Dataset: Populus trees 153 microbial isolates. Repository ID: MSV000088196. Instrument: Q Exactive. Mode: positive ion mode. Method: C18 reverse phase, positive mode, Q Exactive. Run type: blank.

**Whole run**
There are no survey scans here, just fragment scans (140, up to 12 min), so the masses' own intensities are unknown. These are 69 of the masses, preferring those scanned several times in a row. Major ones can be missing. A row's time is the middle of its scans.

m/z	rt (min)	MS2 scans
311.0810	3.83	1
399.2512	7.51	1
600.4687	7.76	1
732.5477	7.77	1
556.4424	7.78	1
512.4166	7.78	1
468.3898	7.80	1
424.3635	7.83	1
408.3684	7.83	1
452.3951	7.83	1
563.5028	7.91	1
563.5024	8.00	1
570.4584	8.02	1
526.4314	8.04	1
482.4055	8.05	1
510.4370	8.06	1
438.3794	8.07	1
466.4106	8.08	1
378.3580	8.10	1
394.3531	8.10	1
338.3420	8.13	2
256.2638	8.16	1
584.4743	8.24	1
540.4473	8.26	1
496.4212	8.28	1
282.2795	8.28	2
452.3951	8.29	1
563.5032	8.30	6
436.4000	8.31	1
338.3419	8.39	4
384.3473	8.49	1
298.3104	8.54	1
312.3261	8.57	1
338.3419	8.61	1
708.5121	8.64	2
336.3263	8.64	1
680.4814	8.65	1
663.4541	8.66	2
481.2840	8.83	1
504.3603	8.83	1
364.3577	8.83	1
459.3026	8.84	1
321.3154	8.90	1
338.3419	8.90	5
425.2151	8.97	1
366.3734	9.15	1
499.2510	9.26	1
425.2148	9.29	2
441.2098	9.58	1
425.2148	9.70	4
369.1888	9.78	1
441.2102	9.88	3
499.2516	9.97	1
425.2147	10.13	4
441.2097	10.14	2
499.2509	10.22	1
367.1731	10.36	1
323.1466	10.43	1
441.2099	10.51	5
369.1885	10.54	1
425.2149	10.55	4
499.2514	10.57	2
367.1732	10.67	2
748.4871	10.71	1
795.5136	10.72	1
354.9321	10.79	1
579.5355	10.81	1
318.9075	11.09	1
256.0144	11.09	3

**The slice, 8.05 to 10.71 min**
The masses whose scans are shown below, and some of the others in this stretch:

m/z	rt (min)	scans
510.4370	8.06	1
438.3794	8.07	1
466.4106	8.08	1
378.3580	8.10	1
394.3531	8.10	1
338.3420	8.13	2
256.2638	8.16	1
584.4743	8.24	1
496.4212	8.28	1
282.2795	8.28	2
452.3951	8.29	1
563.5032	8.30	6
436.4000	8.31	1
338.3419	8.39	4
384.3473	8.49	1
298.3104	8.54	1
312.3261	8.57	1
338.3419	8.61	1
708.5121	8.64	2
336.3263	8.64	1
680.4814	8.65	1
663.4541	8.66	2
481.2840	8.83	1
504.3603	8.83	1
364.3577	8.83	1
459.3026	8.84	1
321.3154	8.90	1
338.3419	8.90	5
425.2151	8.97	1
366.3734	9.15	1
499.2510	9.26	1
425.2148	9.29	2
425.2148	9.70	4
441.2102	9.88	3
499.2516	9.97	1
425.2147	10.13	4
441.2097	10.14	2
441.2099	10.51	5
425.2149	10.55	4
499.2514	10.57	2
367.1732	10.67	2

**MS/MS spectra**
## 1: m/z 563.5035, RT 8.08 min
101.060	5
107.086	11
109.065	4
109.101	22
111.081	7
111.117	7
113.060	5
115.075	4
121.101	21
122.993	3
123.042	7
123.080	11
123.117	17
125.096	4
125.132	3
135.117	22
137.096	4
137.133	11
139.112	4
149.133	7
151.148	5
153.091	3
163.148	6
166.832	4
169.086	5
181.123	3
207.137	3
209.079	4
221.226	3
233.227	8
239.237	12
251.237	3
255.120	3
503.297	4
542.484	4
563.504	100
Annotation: Level 4: C36H67O4+.
Peak assignments: 563.504 C36H67O4+ precursor | 251.237 C17H31O+ | 239.237 C16H31O+ | 233.227 C17H29+ | 221.226 C16H29+ | 181.123 C11H17O2+ | 169.086 C9H13O3+ | 163.148 C12H19+ | 153.091 C9H13O2+ | 151.148 C11H19+ | 149.133 C11H17+ | 139.112 C9H15O+ | 137.133 C10H17+ | 137.096 C9H13O+ | 135.117 C10H15+ | 125.132 C9H17+ | 125.096 C8H13O+ | 123.117 C9H15+ | 123.080 C8H11O+ | 121.101 C9H13+ | 115.075 C6H11O2+ | 113.060 C6H9O2+ | 111.117 C8H15+ | 111.081 C7H11O+ | 109.101 C8H13+ | 109.065 C7H9O+ | 107.086 C8H11+ | 101.060 C5H9O2+

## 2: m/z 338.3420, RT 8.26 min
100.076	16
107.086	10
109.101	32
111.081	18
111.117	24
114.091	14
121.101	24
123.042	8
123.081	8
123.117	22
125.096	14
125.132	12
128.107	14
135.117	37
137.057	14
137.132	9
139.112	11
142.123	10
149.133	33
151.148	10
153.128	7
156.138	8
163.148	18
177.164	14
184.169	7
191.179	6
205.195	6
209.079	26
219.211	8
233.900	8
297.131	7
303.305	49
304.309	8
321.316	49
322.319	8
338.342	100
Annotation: Level 3: C22H43NO | [M+H]+ | FA 22:1 amide or isomer. Belongs to fatty acid amide.
Peak assignments: 338.342 C22H44NO+ precursor | 321.316 C22H41O+ loss of NH3 | 303.305 C22H39+ loss of H2O + NH3 | 184.169 C11H22NO+ loss of C11H22 | 177.164 C13H21+ | 163.148 C12H19+ | 156.138 C9H18NO+ loss of C13H26 | 153.128 C10H17O+ loss of C12H27N | 151.148 C11H19+ loss of C11H25NO | 149.133 C11H17+ | 142.123 C8H16NO+ loss of C14H28 | 139.112 C9H15O+ loss of C13H29N | 137.132 C10H17+ | 135.117 C10H15+ | 128.107 C7H14NO+ | 125.132 C9H17+ | 123.117 C9H15+ | 121.101 C9H13+ | 114.091 C6H12NO+ | 111.117 C8H15+ | 109.101 C8H13+

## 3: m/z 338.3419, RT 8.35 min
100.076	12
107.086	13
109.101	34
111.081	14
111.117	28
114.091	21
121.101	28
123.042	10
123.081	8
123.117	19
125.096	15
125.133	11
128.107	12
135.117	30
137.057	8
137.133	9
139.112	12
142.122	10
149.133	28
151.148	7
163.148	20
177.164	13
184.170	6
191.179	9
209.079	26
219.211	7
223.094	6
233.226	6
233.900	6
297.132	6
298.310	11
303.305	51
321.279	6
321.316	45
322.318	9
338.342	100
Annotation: Tentative: FA 22:1 amide (C22H43NO, [M+H]+). The chain is known only by its carbons and double bonds. (fatty acid amide).
Peak assignments: 338.342 C22H44NO+ precursor | 321.316 C22H41O+ loss of NH3 | 303.305 C22H39+ loss of H2O + NH3 | 184.170 C11H22NO+ loss of C11H22 | 177.164 C13H21+ | 163.148 C12H19+ | 151.148 C11H19+ loss of C11H25NO | 149.133 C11H17+ | 142.122 C8H16NO+ loss of C14H28 | 139.112 C9H15O+ loss of C13H29N | 137.133 C10H17+ | 135.117 C10H15+ | 128.107 C7H14NO+ | 125.133 C9H17+ | 123.117 C9H15+ | 121.101 C9H13+ | 114.091 C6H12NO+ | 111.117 C8H15+ | 109.101 C8H13+

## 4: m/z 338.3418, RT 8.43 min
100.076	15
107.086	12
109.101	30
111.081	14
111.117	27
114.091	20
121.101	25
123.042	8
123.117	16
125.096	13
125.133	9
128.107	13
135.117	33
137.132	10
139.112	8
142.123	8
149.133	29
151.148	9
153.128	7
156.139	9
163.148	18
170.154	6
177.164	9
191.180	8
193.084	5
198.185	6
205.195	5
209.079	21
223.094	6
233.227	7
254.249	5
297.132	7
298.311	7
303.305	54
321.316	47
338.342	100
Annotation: [M+H]+ of C22H43NO. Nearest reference: FA 22:1 amide; the fit is partial. Compound class: fatty acid amide.
Peak assignments: 338.342 C22H44NO+ precursor | 321.316 C22H41O+ loss of NH3 | 303.305 C22H39+ loss of H2O + NH3 | 254.249 C16H32NO+ loss of C6H12 | 198.185 C12H24NO+ loss of C10H20 | 177.164 C13H21+ | 170.154 C10H20NO+ loss of C12H24 | 163.148 C12H19+ | 156.139 C9H18NO+ loss of C13H26 | 153.128 C10H17O+ loss of C12H27N | 151.148 C11H19+ loss of C11H25NO | 149.133 C11H17+ | 142.123 C8H16NO+ loss of C14H28 | 139.112 C9H15O+ loss of C13H29N | 137.132 C10H17+ | 135.117 C10H15+ | 128.107 C7H14NO+ | 125.133 C9H17+ | 123.117 C9H15+ | 121.101 C9H13+ | 114.091 C6H12NO+ | 111.117 C8H15+ | 109.101 C8H13+

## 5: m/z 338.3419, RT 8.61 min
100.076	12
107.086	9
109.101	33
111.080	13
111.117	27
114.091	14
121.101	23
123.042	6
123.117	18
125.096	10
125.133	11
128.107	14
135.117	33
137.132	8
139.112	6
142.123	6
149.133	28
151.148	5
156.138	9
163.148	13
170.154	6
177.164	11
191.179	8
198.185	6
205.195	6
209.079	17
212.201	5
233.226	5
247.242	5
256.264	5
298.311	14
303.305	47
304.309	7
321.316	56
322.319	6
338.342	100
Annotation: Level 3: C22H43NO | [M+H]+ | FA 22:1 amide or isomer. Class: fatty acid amide.
Peak assignments: 338.342 C22H44NO+ precursor | 321.316 C22H41O+ loss of NH3 | 303.305 C22H39+ loss of H2O + NH3 | 212.201 C13H26NO+ loss of C9H18 | 198.185 C12H24NO+ loss of C10H20 | 177.164 C13H21+ | 170.154 C10H20NO+ loss of C12H24 | 163.148 C12H19+ | 156.138 C9H18NO+ loss of C13H26 | 151.148 C11H19+ loss of C11H25NO | 149.133 C11H17+ | 142.123 C8H16NO+ loss of C14H28 | 139.112 C9H15O+ loss of C13H29N | 137.132 C10H17+ | 135.117 C10H15+ | 128.107 C7H14NO+ | 125.133 C9H17+ | 123.117 C9H15+ | 121.101 C9H13+ | 114.091 C6H12NO+ | 111.117 C8H15+ | 109.101 C8H13+

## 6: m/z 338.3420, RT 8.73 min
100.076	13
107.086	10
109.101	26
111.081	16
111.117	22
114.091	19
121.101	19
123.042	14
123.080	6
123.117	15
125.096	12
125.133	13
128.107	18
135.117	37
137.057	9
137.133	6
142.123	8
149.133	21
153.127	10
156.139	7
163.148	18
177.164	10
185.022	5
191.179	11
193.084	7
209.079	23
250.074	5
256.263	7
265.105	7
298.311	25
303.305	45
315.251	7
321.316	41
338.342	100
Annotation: Level 3: C22H43NO | [M+H]+ | FA 22:1 amide or isomer. Class: fatty acid amide.
Peak assignments: 338.342 C22H44NO+ precursor | 321.316 C22H41O+ loss of NH3 | 303.305 C22H39+ loss of H2O + NH3 | 177.164 C13H21+ | 163.148 C12H19+ | 156.139 C9H18NO+ loss of C13H26 | 153.127 C10H17O+ loss of C12H27N | 149.133 C11H17+ | 142.123 C8H16NO+ loss of C14H28 | 137.133 C10H17+ | 135.117 C10H15+ | 128.107 C7H14NO+ | 125.096 C8H13O+ | 123.117 C9H15+ | 121.101 C9H13+ | 114.091 C6H12NO+ | 111.117 C8H15+ | 109.101 C8H13+ | 107.086 C8H11+ | 100.076 C5H10NO+

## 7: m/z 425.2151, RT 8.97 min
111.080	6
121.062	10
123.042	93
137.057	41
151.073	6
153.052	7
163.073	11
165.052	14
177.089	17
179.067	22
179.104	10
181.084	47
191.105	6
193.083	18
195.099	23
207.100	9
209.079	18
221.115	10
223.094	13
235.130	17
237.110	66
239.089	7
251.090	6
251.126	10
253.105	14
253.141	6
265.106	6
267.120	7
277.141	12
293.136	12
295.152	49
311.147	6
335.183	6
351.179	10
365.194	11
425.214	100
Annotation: C20H34NaO8+; most likely C20H34O8 as [M+Na]+. No structure assigned.
Peak assignments: 425.214 C20H34NaO8+ precursor | 365.194 C18H30NaO6+ loss of C2H4O2 | 351.179 C17H28NaO6+ loss of C3H6O2 | 335.183 C17H28NaO5+ loss of C3H6O3 | 311.147 C14H24NaO6+ loss of C6H10O2 | 295.152 C14H24NaO5+ loss of C6H10O3 | 293.136 C14H22NaO5+ loss of C6H12O3 | 277.141 C14H22NaO4+ loss of C6H12O4 | 267.120 C12H20NaO5+ loss of C8H14O3 | 265.106 C12H18NaO5+ loss of C8H16O3 | 253.141 C12H22NaO4+ loss of C8H12O4 | 253.105 C11H18NaO5+ loss of C9H16O3 | 251.126 C12H20NaO4+ loss of C8H14O4 | 251.090 C11H16NaO5+ loss of C9H18O3 | 239.089 C10H16NaO5+ loss of C10H18O3 | 237.110 C11H18NaO4+ loss of C9H16O4 | 235.130 C12H20NaO3+ loss of C8H14O5 | 223.094 C10H16NaO4+ | 221.115 C11H18NaO3+ | 207.100 C10H16NaO3+ | 195.099 C9H16NaO3+ | 193.083 C9H14NaO3+ | 191.105 C10H16NaO2+ | 179.104 C9H16NaO2+ | 179.067 C8H12NaO3+ | 177.089 C9H14NaO2+ | 165.052 C7H10NaO3+ | 163.073 C8H12NaO2+ | 153.052 C6H10NaO3+ | 151.073 C7H12NaO2+ | 121.062 C6H10NaO+ | 111.080 C7H11O+

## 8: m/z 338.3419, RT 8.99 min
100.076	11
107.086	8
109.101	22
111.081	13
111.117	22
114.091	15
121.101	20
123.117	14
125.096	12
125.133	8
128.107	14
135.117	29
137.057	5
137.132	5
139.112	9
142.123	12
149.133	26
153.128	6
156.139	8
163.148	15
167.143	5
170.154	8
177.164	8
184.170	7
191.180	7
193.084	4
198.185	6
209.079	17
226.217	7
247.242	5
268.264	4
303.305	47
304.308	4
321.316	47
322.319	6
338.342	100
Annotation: Level 3: C22H43NO | [M+H]+ | FA 22:1 amide or isomer. The chain is known only by its carbons and double bonds. Belongs to fatty acid amide.
Peak assignments: 338.342 C22H44NO+ precursor | 321.316 C22H41O+ loss of NH3 | 303.305 C22H39+ loss of H2O + NH3 | 268.264 C17H34NO+ loss of C5H10 | 226.217 C14H28NO+ loss of C8H16 | 198.185 C12H24NO+ loss of C10H20 | 184.170 C11H22NO+ loss of C11H22 | 177.164 C13H21+ | 170.154 C10H20NO+ loss of C12H24 | 167.143 C11H19O+ loss of C11H25N | 163.148 C12H19+ | 156.139 C9H18NO+ loss of C13H26 | 153.128 C10H17O+ loss of C12H27N | 149.133 C11H17+ | 142.123 C8H16NO+ loss of C14H28 | 139.112 C9H15O+ loss of C13H29N | 137.132 C10H17+ | 135.117 C10H15+ | 128.107 C7H14NO+ | 125.133 C9H17+ | 123.117 C9H15+ | 121.101 C9H13+ | 114.091 C6H12NO+ | 111.117 C8H15+ | 109.101 C8H13+

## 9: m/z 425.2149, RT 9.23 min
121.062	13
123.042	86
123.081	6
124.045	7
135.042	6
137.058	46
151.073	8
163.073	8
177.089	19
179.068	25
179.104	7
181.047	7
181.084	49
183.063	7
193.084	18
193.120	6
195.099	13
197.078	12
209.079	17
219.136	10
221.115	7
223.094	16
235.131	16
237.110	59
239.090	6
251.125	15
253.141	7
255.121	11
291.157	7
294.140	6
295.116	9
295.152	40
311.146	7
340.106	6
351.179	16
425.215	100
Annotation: C20H34NaO8+; most likely C20H34O8 as [M+Na]+. No structure assigned.
Peak assignments: 425.215 C20H34NaO8+ precursor | 351.179 C17H28NaO6+ loss of C3H6O2 | 311.146 C14H24NaO6+ loss of C6H10O2 | 295.152 C14H24NaO5+ loss of C6H10O3 | 295.116 C13H20NaO6+ loss of C7H14O2 | 291.157 C15H24NaO4+ loss of C5H10O4 | 255.121 C11H20NaO5+ loss of C9H14O3 | 253.141 C12H22NaO4+ loss of C8H12O4 | 251.125 C12H20NaO4+ loss of C8H14O4 | 239.090 C10H16NaO5+ loss of C10H18O3 | 237.110 C11H18NaO4+ loss of C9H16O4 | 235.131 C12H20NaO3+ loss of C8H14O5 | 223.094 C10H16NaO4+ | 221.115 C11H18NaO3+ | 219.136 C12H20NaO2+ | 197.078 C8H14NaO4+ | 195.099 C9H16NaO3+ | 193.120 C10H18NaO2+ | 193.084 C9H14NaO3+ | 183.063 C7H12NaO4+ | 181.047 C7H10NaO4+ | 179.104 C9H16NaO2+ | 179.068 C8H12NaO3+ | 177.089 C9H14NaO2+ | 163.073 C8H12NaO2+ | 151.073 C7H12NaO2+ | 135.042 C6H8NaO2+ | 123.081 C8H11O+ | 121.062 C6H10NaO+

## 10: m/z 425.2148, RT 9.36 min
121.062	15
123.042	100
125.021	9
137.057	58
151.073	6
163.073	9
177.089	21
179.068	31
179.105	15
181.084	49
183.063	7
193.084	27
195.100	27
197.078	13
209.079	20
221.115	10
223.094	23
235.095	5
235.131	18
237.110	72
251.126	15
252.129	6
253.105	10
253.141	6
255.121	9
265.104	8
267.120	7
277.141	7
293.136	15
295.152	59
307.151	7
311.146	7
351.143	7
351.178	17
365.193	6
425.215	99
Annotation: C20H34NaO8+; most likely C20H34O8 as [M+Na]+. No structure assigned.
Peak assignments: 425.215 C20H34NaO8+ precursor | 365.193 C18H30NaO6+ loss of C2H4O2 | 351.178 C17H28NaO6+ loss of C3H6O2 | 311.146 C14H24NaO6+ loss of C6H10O2 | 307.151 C15H24NaO5+ loss of C5H10O3 | 295.152 C14H24NaO5+ loss of C6H10O3 | 293.136 C14H22NaO5+ loss of C6H12O3 | 277.141 C14H22NaO4+ loss of C6H12O4 | 267.120 C12H20NaO5+ loss of C8H14O3 | 265.104 C12H18NaO5+ loss of C8H16O3 | 255.121 C11H20NaO5+ loss of C9H14O3 | 253.141 C12H22NaO4+ loss of C8H12O4 | 253.105 C11H18NaO5+ loss of C9H16O3 | 251.126 C12H20NaO4+ loss of C8H14O4 | 237.110 C11H18NaO4+ loss of C9H16O4 | 235.131 C12H20NaO3+ loss of C8H14O5 | 235.095 C11H16NaO4+ loss of C9H18O4 | 223.094 C10H16NaO4+ | 221.115 C11H18NaO3+ | 197.078 C8H14NaO4+ | 195.100 C9H16NaO3+ | 193.084 C9H14NaO3+ | 183.063 C7H12NaO4+ | 179.105 C9H16NaO2+ | 179.068 C8H12NaO3+ | 177.089 C9H14NaO2+ | 163.073 C8H12NaO2+ | 151.073 C7H12NaO2+ | 125.021 C4H6NaO3+ | 121.062 C6H10NaO+

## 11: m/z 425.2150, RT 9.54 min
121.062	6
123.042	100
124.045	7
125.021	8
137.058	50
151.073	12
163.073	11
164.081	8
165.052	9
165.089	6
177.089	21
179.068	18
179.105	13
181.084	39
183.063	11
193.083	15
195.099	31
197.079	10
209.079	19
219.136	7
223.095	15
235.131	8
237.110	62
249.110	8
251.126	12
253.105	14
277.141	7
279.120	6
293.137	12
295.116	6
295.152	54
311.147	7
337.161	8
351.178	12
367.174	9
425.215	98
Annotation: C20H34NaO8+; most likely C20H34O8 as [M+Na]+. No structure assigned.
Peak assignments: 425.215 C20H34NaO8+ precursor | 351.178 C17H28NaO6+ loss of C3H6O2 | 337.161 C16H26NaO6+ loss of C4H8O2 | 311.147 C14H24NaO6+ loss of C6H10O2 | 295.152 C14H24NaO5+ loss of C6H10O3 | 295.116 C13H20NaO6+ loss of C7H14O2 | 293.137 C14H22NaO5+ loss of C6H12O3 | 279.120 C13H20NaO5+ loss of C7H14O3 | 277.141 C14H22NaO4+ loss of C6H12O4 | 253.105 C11H18NaO5+ loss of C9H16O3 | 251.126 C12H20NaO4+ loss of C8H14O4 | 249.110 C12H18NaO4+ loss of C8H16O4 | 237.110 C11H18NaO4+ loss of C9H16O4 | 235.131 C12H20NaO3+ loss of C8H14O5 | 223.095 C10H16NaO4+ | 219.136 C12H20NaO2+ | 197.079 C8H14NaO4+ | 195.099 C9H16NaO3+ | 193.083 C9H14NaO3+ | 183.063 C7H12NaO4+ | 179.105 C9H16NaO2+ | 179.068 C8H12NaO3+ | 177.089 C9H14NaO2+ | 165.089 C8H14NaO2+ | 165.052 C7H10NaO3+ | 163.073 C8H12NaO2+ | 151.073 C7H12NaO2+ | 125.021 C4H6NaO3+ | 121.062 C6H10NaO+

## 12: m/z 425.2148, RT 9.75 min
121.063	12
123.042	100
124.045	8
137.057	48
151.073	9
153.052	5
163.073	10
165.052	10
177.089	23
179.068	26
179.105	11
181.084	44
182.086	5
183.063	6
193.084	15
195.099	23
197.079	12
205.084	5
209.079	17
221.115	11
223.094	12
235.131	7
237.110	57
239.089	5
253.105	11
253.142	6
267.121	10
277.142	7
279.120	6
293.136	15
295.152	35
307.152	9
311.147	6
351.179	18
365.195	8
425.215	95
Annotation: C20H34NaO8+; most likely C20H34O8 as [M+Na]+. No structure assigned.
Peak assignments: 425.215 C20H34NaO8+ precursor | 365.195 C18H30NaO6+ loss of C2H4O2 | 351.179 C17H28NaO6+ loss of C3H6O2 | 311.147 C14H24NaO6+ loss of C6H10O2 | 307.152 C15H24NaO5+ loss of C5H10O3 | 295.152 C14H24NaO5+ loss of C6H10O3 | 293.136 C14H22NaO5+ loss of C6H12O3 | 279.120 C13H20NaO5+ loss of C7H14O3 | 277.142 C14H22NaO4+ loss of C6H12O4 | 267.121 C12H20NaO5+ loss of C8H14O3 | 253.142 C12H22NaO4+ loss of C8H12O4 | 253.105 C11H18NaO5+ loss of C9H16O3 | 239.089 C10H16NaO5+ loss of C10H18O3 | 237.110 C11H18NaO4+ loss of C9H16O4 | 235.131 C12H20NaO3+ loss of C8H14O5 | 223.094 C10H16NaO4+ | 221.115 C11H18NaO3+ | 205.084 C10H14NaO3+ | 197.079 C8H14NaO4+ | 195.099 C9H16NaO3+ | 193.084 C9H14NaO3+ | 183.063 C7H12NaO4+ | 179.105 C9H16NaO2+ | 179.068 C8H12NaO3+ | 177.089 C9H14NaO2+ | 165.052 C7H10NaO3+ | 163.073 C8H12NaO2+ | 153.052 C6H10NaO3+ | 151.073 C7H12NaO2+ | 121.063 C6H10NaO+

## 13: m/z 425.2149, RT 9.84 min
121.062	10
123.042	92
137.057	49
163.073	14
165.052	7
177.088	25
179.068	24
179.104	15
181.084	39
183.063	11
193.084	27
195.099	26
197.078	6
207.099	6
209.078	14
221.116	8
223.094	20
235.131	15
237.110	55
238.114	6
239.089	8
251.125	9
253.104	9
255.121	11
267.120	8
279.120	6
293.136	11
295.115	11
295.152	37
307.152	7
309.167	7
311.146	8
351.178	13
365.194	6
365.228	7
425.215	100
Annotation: C20H34NaO8+; most likely C20H34O8 as [M+Na]+. No structure assigned.
Peak assignments: 425.215 C20H34NaO8+ precursor | 365.194 C18H30NaO6+ loss of C2H4O2 | 351.178 C17H28NaO6+ loss of C3H6O2 | 311.146 C14H24NaO6+ loss of C6H10O2 | 309.167 C15H26NaO5+ loss of C5H8O3 | 307.152 C15H24NaO5+ loss of C5H10O3 | 295.152 C14H24NaO5+ loss of C6H10O3 | 295.115 C13H20NaO6+ loss of C7H14O2 | 293.136 C14H22NaO5+ loss of C6H12O3 | 279.120 C13H20NaO5+ loss of C7H14O3 | 267.120 C12H20NaO5+ loss of C8H14O3 | 255.121 C11H20NaO5+ loss of C9H14O3 | 253.104 C11H18NaO5+ loss of C9H16O3 | 251.125 C12H20NaO4+ loss of C8H14O4 | 239.089 C10H16NaO5+ loss of C10H18O3 | 237.110 C11H18NaO4+ loss of C9H16O4 | 235.131 C12H20NaO3+ loss of C8H14O5 | 223.094 C10H16NaO4+ | 221.116 C11H18NaO3+ | 207.099 C10H16NaO3+ | 197.078 C8H14NaO4+ | 195.099 C9H16NaO3+ | 193.084 C9H14NaO3+ | 183.063 C7H12NaO4+ | 179.104 C9H16NaO2+ | 179.068 C8H12NaO3+ | 177.088 C9H14NaO2+ | 165.052 C7H10NaO3+ | 163.073 C8H12NaO2+ | 121.062 C6H10NaO+

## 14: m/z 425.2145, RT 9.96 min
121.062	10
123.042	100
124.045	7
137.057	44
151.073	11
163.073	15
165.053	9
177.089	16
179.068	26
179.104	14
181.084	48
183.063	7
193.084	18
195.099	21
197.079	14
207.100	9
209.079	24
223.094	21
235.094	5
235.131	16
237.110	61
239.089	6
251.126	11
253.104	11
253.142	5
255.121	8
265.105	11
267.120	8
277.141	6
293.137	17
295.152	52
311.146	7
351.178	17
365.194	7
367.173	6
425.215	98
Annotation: C20H34NaO8+; most likely C20H34O8 as [M+Na]+. No structure assigned.
Peak assignments: 425.215 C20H34NaO8+ precursor | 367.173 C17H28NaO7+ loss of C3H6O | 365.194 C18H30NaO6+ loss of C2H4O2 | 351.178 C17H28NaO6+ loss of C3H6O2 | 311.146 C14H24NaO6+ loss of C6H10O2 | 295.152 C14H24NaO5+ loss of C6H10O3 | 293.137 C14H22NaO5+ loss of C6H12O3 | 277.141 C14H22NaO4+ loss of C6H12O4 | 267.120 C12H20NaO5+ loss of C8H14O3 | 265.105 C12H18NaO5+ loss of C8H16O3 | 255.121 C11H20NaO5+ loss of C9H14O3 | 253.142 C12H22NaO4+ loss of C8H12O4 | 253.104 C11H18NaO5+ loss of C9H16O3 | 251.126 C12H20NaO4+ loss of C8H14O4 | 239.089 C10H16NaO5+ loss of C10H18O3 | 237.110 C11H18NaO4+ loss of C9H16O4 | 235.131 C12H20NaO3+ loss of C8H14O5 | 235.094 C11H16NaO4+ loss of C9H18O4 | 223.094 C10H16NaO4+ | 207.100 C10H16NaO3+ | 197.079 C8H14NaO4+ | 195.099 C9H16NaO3+ | 193.084 C9H14NaO3+ | 183.063 C7H12NaO4+ | 179.104 C9H16NaO2+ | 179.068 C8H12NaO3+ | 177.089 C9H14NaO2+ | 165.053 C7H10NaO3+ | 163.073 C8H12NaO2+ | 151.073 C7H12NaO2+ | 121.062 C6H10NaO+

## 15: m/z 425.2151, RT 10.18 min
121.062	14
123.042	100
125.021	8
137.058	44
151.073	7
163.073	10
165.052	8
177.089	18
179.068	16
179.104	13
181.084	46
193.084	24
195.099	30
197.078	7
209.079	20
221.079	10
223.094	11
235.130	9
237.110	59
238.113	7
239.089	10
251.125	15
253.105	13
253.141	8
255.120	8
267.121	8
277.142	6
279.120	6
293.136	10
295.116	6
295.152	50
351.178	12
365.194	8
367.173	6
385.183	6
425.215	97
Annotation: C20H34NaO8+; most likely C20H34O8 as [M+Na]+. No structure assigned.
Peak assignments: 425.215 C20H34NaO8+ precursor | 385.183 C17H30NaO8+ loss of C3H4 | 367.173 C17H28NaO7+ loss of C3H6O | 365.194 C18H30NaO6+ loss of C2H4O2 | 351.178 C17H28NaO6+ loss of C3H6O2 | 295.152 C14H24NaO5+ loss of C6H10O3 | 295.116 C13H20NaO6+ loss of C7H14O2 | 293.136 C14H22NaO5+ loss of C6H12O3 | 279.120 C13H20NaO5+ loss of C7H14O3 | 277.142 C14H22NaO4+ loss of C6H12O4 | 267.121 C12H20NaO5+ loss of C8H14O3 | 255.120 C11H20NaO5+ loss of C9H14O3 | 253.141 C12H22NaO4+ loss of C8H12O4 | 253.105 C11H18NaO5+ loss of C9H16O3 | 251.125 C12H20NaO4+ loss of C8H14O4 | 239.089 C10H16NaO5+ loss of C10H18O3 | 237.110 C11H18NaO4+ loss of C9H16O4 | 235.130 C12H20NaO3+ loss of C8H14O5 | 223.094 C10H16NaO4+ | 221.079 C10H14NaO4+ | 197.078 C8H14NaO4+ | 195.099 C9H16NaO3+ | 193.084 C9H14NaO3+ | 179.104 C9H16NaO2+ | 179.068 C8H12NaO3+ | 177.089 C9H14NaO2+ | 165.052 C7H10NaO3+ | 163.073 C8H12NaO2+ | 151.073 C7H12NaO2+ | 125.021 C4H6NaO3+ | 121.062 C6H10NaO+

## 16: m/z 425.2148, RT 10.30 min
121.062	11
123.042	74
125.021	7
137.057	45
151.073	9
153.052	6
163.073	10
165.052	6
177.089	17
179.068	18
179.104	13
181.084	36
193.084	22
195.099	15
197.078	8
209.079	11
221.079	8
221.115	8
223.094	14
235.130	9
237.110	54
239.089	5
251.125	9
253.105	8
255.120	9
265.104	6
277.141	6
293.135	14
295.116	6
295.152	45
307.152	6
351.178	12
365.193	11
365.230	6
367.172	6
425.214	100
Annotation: C20H34NaO8+; most likely C20H34O8 as [M+Na]+. No structure assigned.
Peak assignments: 425.214 C20H34NaO8+ precursor | 367.172 C17H28NaO7+ loss of C3H6O | 365.193 C18H30NaO6+ loss of C2H4O2 | 351.178 C17H28NaO6+ loss of C3H6O2 | 307.152 C15H24NaO5+ loss of C5H10O3 | 295.152 C14H24NaO5+ loss of C6H10O3 | 295.116 C13H20NaO6+ loss of C7H14O2 | 293.135 C14H22NaO5+ loss of C6H12O3 | 277.141 C14H22NaO4+ loss of C6H12O4 | 265.104 C12H18NaO5+ loss of C8H16O3 | 255.120 C11H20NaO5+ loss of C9H14O3 | 253.105 C11H18NaO5+ loss of C9H16O3 | 251.125 C12H20NaO4+ loss of C8H14O4 | 239.089 C10H16NaO5+ loss of C10H18O3 | 237.110 C11H18NaO4+ loss of C9H16O4 | 235.130 C12H20NaO3+ loss of C8H14O5 | 223.094 C10H16NaO4+ | 221.115 C11H18NaO3+ | 221.079 C10H14NaO4+ | 197.078 C8H14NaO4+ | 195.099 C9H16NaO3+ | 193.084 C9H14NaO3+ | 179.104 C9H16NaO2+ | 179.068 C8H12NaO3+ | 177.089 C9H14NaO2+ | 165.052 C7H10NaO3+ | 163.073 C8H12NaO2+ | 153.052 C6H10NaO3+ | 151.073 C7H12NaO2+ | 125.021 C4H6NaO3+ | 121.062 C6H10NaO+

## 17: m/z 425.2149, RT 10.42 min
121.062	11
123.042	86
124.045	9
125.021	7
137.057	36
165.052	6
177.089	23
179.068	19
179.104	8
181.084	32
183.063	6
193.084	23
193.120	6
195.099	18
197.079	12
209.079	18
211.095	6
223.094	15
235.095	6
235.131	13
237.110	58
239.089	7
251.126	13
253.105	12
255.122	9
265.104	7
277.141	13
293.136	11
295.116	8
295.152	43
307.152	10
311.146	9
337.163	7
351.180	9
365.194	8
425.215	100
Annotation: C20H34NaO8+; most likely C20H34O8 as [M+Na]+. No structure assigned.
Peak assignments: 425.215 C20H34NaO8+ precursor | 365.194 C18H30NaO6+ loss of C2H4O2 | 337.163 C16H26NaO6+ loss of C4H8O2 | 311.146 C14H24NaO6+ loss of C6H10O2 | 307.152 C15H24NaO5+ loss of C5H10O3 | 295.152 C14H24NaO5+ loss of C6H10O3 | 295.116 C13H20NaO6+ loss of C7H14O2 | 293.136 C14H22NaO5+ loss of C6H12O3 | 277.141 C14H22NaO4+ loss of C6H12O4 | 265.104 C12H18NaO5+ loss of C8H16O3 | 255.122 C11H20NaO5+ loss of C9H14O3 | 253.105 C11H18NaO5+ loss of C9H16O3 | 251.126 C12H20NaO4+ loss of C8H14O4 | 239.089 C10H16NaO5+ loss of C10H18O3 | 237.110 C11H18NaO4+ loss of C9H16O4 | 235.131 C12H20NaO3+ loss of C8H14O5 | 235.095 C11H16NaO4+ loss of C9H18O4 | 223.094 C10H16NaO4+ | 211.095 C9H16NaO4+ | 197.079 C8H14NaO4+ | 195.099 C9H16NaO3+ | 193.120 C10H18NaO2+ | 193.084 C9H14NaO3+ | 183.063 C7H12NaO4+ | 179.104 C9H16NaO2+ | 179.068 C8H12NaO3+ | 177.089 C9H14NaO2+ | 165.052 C7H10NaO3+ | 125.021 C4H6NaO3+ | 121.062 C6H10NaO+

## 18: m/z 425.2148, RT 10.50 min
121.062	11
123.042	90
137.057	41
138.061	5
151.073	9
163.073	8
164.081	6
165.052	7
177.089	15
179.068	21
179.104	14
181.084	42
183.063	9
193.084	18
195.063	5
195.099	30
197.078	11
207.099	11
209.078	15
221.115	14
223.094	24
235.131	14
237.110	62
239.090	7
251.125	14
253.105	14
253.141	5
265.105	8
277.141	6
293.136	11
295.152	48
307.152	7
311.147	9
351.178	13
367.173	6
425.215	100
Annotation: C20H34NaO8+; most likely C20H34O8 as [M+Na]+. No structure assigned.
Peak assignments: 425.215 C20H34NaO8+ precursor | 367.173 C17H28NaO7+ loss of C3H6O | 351.178 C17H28NaO6+ loss of C3H6O2 | 311.147 C14H24NaO6+ loss of C6H10O2 | 307.152 C15H24NaO5+ loss of C5H10O3 | 295.152 C14H24NaO5+ loss of C6H10O3 | 293.136 C14H22NaO5+ loss of C6H12O3 | 277.141 C14H22NaO4+ loss of C6H12O4 | 265.105 C12H18NaO5+ loss of C8H16O3 | 253.141 C12H22NaO4+ loss of C8H12O4 | 253.105 C11H18NaO5+ loss of C9H16O3 | 251.125 C12H20NaO4+ loss of C8H14O4 | 239.090 C10H16NaO5+ loss of C10H18O3 | 237.110 C11H18NaO4+ loss of C9H16O4 | 235.131 C12H20NaO3+ loss of C8H14O5 | 223.094 C10H16NaO4+ | 221.115 C11H18NaO3+ | 207.099 C10H16NaO3+ | 197.078 C8H14NaO4+ | 195.099 C9H16NaO3+ | 195.063 C8H12NaO4+ | 193.084 C9H14NaO3+ | 183.063 C7H12NaO4+ | 179.104 C9H16NaO2+ | 179.068 C8H12NaO3+ | 177.089 C9H14NaO2+ | 165.052 C7H10NaO3+ | 163.073 C8H12NaO2+ | 151.073 C7H12NaO2+ | 121.062 C6H10NaO+

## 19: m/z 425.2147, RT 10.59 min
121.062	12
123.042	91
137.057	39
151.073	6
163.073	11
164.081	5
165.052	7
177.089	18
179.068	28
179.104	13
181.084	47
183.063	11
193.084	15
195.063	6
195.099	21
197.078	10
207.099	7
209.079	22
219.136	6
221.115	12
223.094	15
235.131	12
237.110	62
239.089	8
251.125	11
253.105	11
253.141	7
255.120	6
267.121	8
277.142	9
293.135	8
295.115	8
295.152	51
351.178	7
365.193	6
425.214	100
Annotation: C20H34NaO8+; most likely C20H34O8 as [M+Na]+. No structure assigned.
Peak assignments: 425.214 C20H34NaO8+ precursor | 365.193 C18H30NaO6+ loss of C2H4O2 | 351.178 C17H28NaO6+ loss of C3H6O2 | 295.152 C14H24NaO5+ loss of C6H10O3 | 295.115 C13H20NaO6+ loss of C7H14O2 | 293.135 C14H22NaO5+ loss of C6H12O3 | 277.142 C14H22NaO4+ loss of C6H12O4 | 267.121 C12H20NaO5+ loss of C8H14O3 | 255.120 C11H20NaO5+ loss of C9H14O3 | 253.141 C12H22NaO4+ loss of C8H12O4 | 253.105 C11H18NaO5+ loss of C9H16O3 | 251.125 C12H20NaO4+ loss of C8H14O4 | 239.089 C10H16NaO5+ loss of C10H18O3 | 237.110 C11H18NaO4+ loss of C9H16O4 | 235.131 C12H20NaO3+ loss of C8H14O5 | 223.094 C10H16NaO4+ | 221.115 C11H18NaO3+ | 219.136 C12H20NaO2+ | 207.099 C10H16NaO3+ | 197.078 C8H14NaO4+ | 195.099 C9H16NaO3+ | 195.063 C8H12NaO4+ | 193.084 C9H14NaO3+ | 183.063 C7H12NaO4+ | 179.104 C9H16NaO2+ | 179.068 C8H12NaO3+ | 177.089 C9H14NaO2+ | 165.052 C7H10NaO3+ | 163.073 C8H12NaO2+ | 151.073 C7H12NaO2+ | 121.062 C6H10NaO+

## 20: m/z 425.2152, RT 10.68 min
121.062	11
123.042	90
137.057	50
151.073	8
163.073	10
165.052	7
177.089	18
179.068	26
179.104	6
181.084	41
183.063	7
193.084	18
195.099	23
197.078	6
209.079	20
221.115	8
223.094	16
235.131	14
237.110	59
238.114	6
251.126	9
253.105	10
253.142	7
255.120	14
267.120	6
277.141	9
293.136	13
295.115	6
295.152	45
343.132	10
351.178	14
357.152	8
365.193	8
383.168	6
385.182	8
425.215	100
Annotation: C20H34NaO8+; most likely C20H34O8 as [M+Na]+. No structure assigned.
Peak assignments: 425.215 C20H34NaO8+ precursor | 385.182 C17H30NaO8+ loss of C3H4 | 383.168 C17H28NaO8+ loss of C3H6 | 365.193 C18H30NaO6+ loss of C2H4O2 | 357.152 C15H26NaO8+ loss of C5H8 | 351.178 C17H28NaO6+ loss of C3H6O2 | 295.152 C14H24NaO5+ loss of C6H10O3 | 295.115 C13H20NaO6+ loss of C7H14O2 | 293.136 C14H22NaO5+ loss of C6H12O3 | 277.141 C14H22NaO4+ loss of C6H12O4 | 267.120 C12H20NaO5+ loss of C8H14O3 | 255.120 C11H20NaO5+ loss of C9H14O3 | 253.142 C12H22NaO4+ loss of C8H12O4 | 253.105 C11H18NaO5+ loss of C9H16O3 | 251.126 C12H20NaO4+ loss of C8H14O4 | 237.110 C11H18NaO4+ loss of C9H16O4 | 235.131 C12H20NaO3+ loss of C8H14O5 | 223.094 C10H16NaO4+ | 221.115 C11H18NaO3+ | 197.078 C8H14NaO4+ | 195.099 C9H16NaO3+ | 193.084 C9H14NaO3+ | 183.063 C7H12NaO4+ | 179.104 C9H16NaO2+ | 179.068 C8H12NaO3+ | 177.089 C9H14NaO2+ | 165.052 C7H10NaO3+ | 163.073 C8H12NaO2+ | 151.073 C7H12NaO2+ | 121.062 C6H10NaO+

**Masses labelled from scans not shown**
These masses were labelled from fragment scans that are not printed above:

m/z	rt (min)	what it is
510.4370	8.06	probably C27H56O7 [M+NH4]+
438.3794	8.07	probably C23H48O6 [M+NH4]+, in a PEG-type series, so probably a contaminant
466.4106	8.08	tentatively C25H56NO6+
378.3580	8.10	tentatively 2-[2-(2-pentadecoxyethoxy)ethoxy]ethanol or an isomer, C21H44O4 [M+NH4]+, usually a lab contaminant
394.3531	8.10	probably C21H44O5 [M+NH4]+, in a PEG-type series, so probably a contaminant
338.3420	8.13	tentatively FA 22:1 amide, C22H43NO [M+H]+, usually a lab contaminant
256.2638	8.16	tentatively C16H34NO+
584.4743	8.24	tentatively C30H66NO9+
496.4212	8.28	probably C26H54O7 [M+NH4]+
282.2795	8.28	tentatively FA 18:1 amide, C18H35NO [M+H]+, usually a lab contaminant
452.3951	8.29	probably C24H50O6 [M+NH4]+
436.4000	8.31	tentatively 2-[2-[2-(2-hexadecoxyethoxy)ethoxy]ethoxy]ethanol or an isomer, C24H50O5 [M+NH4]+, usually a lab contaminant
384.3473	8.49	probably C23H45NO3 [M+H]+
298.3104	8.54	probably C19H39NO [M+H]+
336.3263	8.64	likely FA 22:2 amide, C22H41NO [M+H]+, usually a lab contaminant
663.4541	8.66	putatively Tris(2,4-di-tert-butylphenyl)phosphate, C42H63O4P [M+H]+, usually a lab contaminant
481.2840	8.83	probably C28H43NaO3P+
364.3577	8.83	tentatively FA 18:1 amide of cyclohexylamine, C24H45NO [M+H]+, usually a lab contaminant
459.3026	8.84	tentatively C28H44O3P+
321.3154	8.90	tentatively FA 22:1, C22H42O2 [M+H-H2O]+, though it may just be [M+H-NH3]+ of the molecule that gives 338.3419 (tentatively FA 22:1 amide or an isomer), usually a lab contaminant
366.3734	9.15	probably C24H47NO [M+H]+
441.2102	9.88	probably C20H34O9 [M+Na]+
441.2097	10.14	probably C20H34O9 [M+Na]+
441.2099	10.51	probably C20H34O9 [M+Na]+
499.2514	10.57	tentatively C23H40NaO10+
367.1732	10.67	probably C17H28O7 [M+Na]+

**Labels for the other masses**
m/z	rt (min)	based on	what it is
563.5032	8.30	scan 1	C36H67O4+
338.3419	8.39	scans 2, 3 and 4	tentatively FA 22:1 amide or an isomer, C22H43NO [M+H]+, usually a lab contaminant
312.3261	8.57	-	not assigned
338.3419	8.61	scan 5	tentatively FA 22:1 amide or an isomer, C22H43NO [M+H]+, usually a lab contaminant
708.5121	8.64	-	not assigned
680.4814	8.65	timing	probably [M+NH4]+ of the molecule that gives 663.4541 (putatively Tris(2,4-di-tert-butylphenyl)phosphate), usually a lab contaminant
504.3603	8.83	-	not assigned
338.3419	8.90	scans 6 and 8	tentatively FA 22:1 amide or an isomer, C22H43NO [M+H]+, usually a lab contaminant
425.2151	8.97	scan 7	probably C20H34O8 [M+Na]+
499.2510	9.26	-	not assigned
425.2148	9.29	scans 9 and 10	probably C20H34O8 [M+Na]+
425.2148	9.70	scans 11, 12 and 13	probably C20H34O8 [M+Na]+
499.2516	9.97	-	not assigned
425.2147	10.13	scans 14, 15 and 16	probably C20H34O8 [M+Na]+
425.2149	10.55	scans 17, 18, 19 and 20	probably C20H34O8 [M+Na]+

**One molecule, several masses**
- At 8.66 min, 2 masses probably come from one molecule, putatively Tris(2,4-di-tert-butylphenyl)phosphate (C42H63O4P), usually a lab contaminant: 663.4541 [M+H]+ and 680.4814 [M+NH4]+.